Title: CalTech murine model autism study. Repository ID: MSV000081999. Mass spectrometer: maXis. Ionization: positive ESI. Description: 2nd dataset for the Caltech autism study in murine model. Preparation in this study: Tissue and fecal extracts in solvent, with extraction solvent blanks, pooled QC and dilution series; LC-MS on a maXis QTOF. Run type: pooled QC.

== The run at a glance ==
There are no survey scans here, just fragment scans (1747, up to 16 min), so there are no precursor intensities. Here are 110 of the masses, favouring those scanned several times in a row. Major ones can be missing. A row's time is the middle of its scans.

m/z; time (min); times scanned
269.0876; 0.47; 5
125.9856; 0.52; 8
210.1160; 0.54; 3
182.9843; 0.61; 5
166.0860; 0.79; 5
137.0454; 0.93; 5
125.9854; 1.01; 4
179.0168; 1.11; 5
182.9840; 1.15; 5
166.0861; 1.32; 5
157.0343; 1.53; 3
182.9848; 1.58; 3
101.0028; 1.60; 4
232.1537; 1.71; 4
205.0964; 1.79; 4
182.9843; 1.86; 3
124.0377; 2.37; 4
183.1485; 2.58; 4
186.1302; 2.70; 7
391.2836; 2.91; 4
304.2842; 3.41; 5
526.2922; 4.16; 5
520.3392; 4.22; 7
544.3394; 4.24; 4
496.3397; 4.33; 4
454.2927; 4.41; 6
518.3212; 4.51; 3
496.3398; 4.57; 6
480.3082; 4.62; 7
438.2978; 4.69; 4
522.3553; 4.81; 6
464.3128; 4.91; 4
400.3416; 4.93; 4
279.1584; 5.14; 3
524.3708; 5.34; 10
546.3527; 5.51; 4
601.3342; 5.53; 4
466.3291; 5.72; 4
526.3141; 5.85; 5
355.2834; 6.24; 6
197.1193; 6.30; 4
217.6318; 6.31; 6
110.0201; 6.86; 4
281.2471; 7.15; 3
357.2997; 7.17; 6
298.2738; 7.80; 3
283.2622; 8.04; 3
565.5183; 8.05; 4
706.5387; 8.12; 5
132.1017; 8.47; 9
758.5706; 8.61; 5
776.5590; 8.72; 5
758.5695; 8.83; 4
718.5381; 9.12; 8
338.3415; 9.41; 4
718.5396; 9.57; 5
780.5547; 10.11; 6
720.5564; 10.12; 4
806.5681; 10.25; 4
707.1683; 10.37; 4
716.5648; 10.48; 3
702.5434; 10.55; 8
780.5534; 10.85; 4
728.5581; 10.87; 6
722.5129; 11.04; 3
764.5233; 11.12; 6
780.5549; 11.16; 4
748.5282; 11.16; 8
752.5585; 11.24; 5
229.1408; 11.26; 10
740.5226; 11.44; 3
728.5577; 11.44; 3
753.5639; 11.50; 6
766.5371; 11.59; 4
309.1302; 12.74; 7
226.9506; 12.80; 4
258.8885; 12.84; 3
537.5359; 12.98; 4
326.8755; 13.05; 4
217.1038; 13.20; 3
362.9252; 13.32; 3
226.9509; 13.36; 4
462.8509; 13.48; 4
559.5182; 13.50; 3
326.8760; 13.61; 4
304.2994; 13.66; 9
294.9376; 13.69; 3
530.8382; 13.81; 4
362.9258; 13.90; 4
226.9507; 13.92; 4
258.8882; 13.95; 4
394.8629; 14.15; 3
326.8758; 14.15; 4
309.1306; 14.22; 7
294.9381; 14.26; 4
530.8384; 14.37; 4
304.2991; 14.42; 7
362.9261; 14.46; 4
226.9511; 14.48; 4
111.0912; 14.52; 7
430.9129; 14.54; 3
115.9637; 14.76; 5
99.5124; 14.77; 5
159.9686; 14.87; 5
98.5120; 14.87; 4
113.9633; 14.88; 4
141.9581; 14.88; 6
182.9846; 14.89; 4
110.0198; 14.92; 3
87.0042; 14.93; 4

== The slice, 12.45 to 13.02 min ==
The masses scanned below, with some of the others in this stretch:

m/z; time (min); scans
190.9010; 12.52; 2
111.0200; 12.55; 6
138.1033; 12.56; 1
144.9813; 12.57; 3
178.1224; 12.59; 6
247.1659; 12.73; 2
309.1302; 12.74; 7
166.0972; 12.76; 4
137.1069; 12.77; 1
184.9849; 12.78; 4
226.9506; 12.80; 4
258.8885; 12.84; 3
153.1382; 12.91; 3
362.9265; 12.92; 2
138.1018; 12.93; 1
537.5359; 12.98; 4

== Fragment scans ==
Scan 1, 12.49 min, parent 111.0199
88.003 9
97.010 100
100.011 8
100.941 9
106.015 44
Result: Tentative composition C2H8O3P+. This scan alone may not settle the call. Some main peaks are unassigned, so the spectrum may be mixed.

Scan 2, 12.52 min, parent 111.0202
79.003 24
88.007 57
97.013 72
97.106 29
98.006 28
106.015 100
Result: Composition C2H8O3P+; not identified further. This scan alone may not settle the call.

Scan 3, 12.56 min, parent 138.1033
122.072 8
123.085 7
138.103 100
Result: Tentative composition C7H12N3+. This scan alone may not settle the call.
Fragment ions:
  m/z 122.072 C6H8N3+ loss of CH4
  m/z 138.103 precursor
Possible structures for C7H11N3 [M+H]+ (probability):
  (4-methyl-4H-azepin-2-yl)hydrazine, CC1C=CC=NC(NN)=C1 (0.10)
  other (0.90)

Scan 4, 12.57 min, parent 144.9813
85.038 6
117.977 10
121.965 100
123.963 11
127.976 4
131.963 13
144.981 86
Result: Reads as inorganic or metal-containing ion.

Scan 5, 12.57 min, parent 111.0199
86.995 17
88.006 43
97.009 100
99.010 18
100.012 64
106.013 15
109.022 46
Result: Composition C2H8O3P+; not identified further. This scan alone may not settle the call.

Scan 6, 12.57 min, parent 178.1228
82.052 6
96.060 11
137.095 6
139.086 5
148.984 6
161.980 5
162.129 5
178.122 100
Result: Tentative composition C11H16NO+.

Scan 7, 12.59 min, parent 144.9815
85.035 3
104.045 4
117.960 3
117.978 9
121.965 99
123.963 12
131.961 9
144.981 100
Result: Reads as inorganic or metal-containing ion.

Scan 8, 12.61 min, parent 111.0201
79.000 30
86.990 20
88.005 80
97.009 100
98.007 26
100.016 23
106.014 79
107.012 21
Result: Composition C2H8O3P+; not identified further. This scan alone may not settle the call.

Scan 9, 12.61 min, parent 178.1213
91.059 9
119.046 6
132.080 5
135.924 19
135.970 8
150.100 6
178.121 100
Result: Composition C11H16NO+; not identified further. This scan alone may not settle the call.

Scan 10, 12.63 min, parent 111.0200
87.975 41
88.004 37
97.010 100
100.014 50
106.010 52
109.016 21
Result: Composition C2H8O3P+; not identified further. This scan alone may not settle the call.

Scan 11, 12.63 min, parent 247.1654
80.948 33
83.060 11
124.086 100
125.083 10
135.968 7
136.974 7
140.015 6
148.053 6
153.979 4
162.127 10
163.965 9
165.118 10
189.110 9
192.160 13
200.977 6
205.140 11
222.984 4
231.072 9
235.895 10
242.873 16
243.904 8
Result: Tentative composition C11H23N2O4+. Some main peaks are unassigned, so the spectrum may be mixed.

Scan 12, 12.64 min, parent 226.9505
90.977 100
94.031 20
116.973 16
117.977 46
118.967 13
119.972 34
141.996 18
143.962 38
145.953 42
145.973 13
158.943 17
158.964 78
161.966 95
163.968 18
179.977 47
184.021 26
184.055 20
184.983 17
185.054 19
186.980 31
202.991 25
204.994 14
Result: Reads as salt cluster ion. This scan alone may not settle the call.

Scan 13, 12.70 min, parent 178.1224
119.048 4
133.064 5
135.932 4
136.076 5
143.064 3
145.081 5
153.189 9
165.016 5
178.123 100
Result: Ion C11H16NO+, likely [M+H]+ of C11H15NO; structure open.

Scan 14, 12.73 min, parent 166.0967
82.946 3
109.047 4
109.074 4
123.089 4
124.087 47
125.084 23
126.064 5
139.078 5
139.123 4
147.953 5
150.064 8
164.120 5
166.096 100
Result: Ion C8H12N3O+, likely [M+H]+ of C8H11N3O; structure open. This scan alone may not settle the call.
Fragment ions:
  m/z 124.087 C6H10N3+ loss of C2H2O
  m/z 166.096 precursor
Possible structures for C8H11N3O [M+H]+ (probability):
  N-(2,5-dimethylpyrimidin-4-yl)acetamide, CC(=O)Nc1nc(C)ncc1C (in silico) (0.07)
  CC(=O)Nc1cnc(C)nc1C (in silico) (0.03)
  CC(=O)Nc1nc(C)cnc1C (in silico) (0.03)
  other (0.87)

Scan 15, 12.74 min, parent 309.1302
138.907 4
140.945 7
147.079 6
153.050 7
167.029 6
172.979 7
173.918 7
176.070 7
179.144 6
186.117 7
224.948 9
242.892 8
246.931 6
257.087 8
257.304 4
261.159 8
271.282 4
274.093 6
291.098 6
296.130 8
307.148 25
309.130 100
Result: Mass differences fit H2O + NH3 to 274.093, C6H10O5 to 147.079. No confident formula. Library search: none.

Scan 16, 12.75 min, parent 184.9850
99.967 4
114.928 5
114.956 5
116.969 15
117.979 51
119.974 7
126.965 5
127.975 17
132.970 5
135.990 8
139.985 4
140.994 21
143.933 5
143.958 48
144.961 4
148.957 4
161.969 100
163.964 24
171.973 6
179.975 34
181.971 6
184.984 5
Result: Reads as inorganic or metal-containing ion.

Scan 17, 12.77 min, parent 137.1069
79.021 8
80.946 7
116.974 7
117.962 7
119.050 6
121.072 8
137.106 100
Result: Ion C8H13N2+, likely [M+H]+ of C8H12N2; structure open.

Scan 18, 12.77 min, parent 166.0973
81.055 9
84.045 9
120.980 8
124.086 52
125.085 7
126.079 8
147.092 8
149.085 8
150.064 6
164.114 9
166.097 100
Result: Ion C8H12N3O+, likely [M+H]+ of C8H11N3O; structure open. Class: Organonitrogen compounds. This scan alone may not settle the call.
Fragment ions:
  m/z 84.045 C4H6NO+ loss of C4H6N2
  m/z 124.086 C6H10N3+ loss of C2H2O
  m/z 166.097 precursor

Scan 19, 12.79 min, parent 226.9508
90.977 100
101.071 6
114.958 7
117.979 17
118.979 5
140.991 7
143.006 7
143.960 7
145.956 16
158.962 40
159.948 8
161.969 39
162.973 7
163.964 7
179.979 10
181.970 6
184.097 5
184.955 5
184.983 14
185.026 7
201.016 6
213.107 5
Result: Reads as salt cluster ion. This scan alone may not settle the call.

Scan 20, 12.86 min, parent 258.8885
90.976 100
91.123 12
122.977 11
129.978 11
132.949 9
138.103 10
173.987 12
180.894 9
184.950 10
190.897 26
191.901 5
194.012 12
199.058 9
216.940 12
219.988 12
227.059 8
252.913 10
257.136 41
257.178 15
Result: Likely salt cluster ion: CH5O4Cl2Na3K+. This scan alone may not settle the call.

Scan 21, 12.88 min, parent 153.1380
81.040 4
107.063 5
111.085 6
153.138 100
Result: Tentative composition C9H17N2+. This scan alone may not settle the call.

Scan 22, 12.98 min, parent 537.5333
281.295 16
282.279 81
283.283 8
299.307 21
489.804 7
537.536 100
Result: [M+H]+ of C34H68N2O2; a weak lead is N-[2-(hexadecanoylamino)ethyl]hexadecanamide, CCCCCCCCCCCCCCCC(=O)NCCNC(=O)CCCCCCCCCCCCCCC or something close to it. Class: Fatty Acyls. This scan alone may not settle the call.
Fragment ions:
  m/z 281.295 C18H37N2+
  m/z 282.279 C18H36NO+
  m/z 299.307 C18H39N2O+
  m/z 537.536 precursor

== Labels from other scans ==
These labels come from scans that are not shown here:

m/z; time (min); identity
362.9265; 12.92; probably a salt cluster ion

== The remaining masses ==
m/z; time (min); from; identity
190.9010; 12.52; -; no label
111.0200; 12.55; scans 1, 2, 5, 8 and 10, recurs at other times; tentatively C2H8O3P+ (the spectrum may be mixed) (perhaps background, or a peak's tail)
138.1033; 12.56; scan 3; tentatively C7H12N3+
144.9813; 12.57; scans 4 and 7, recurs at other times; probably an inorganic or metal-containing ion (perhaps background, or a peak's tail)
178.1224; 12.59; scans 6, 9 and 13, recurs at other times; probably C11H15NO [M+H]+ (perhaps background, or a peak's tail)
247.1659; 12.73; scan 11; tentatively C11H23N2O4+ (the spectrum may be mixed)
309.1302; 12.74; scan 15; no label
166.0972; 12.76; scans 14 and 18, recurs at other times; probably C8H11N3O [M+H]+ (perhaps background, or a peak's tail)
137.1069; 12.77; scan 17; probably C8H12N2 [M+H]+
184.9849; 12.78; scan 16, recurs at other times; probably an inorganic or metal-containing ion (perhaps background, or a peak's tail)
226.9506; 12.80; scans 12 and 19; probably a salt cluster ion
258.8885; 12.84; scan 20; probably a salt cluster ion
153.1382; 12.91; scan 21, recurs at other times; tentatively C9H17N2+ (perhaps background, or a peak's tail)
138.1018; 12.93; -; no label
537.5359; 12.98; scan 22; tentatively N-[2-(hexadecanoylamino)ethyl]hexadecanamide or an isomer, C34H68N2O2 [M+H]+, usually a lab contaminant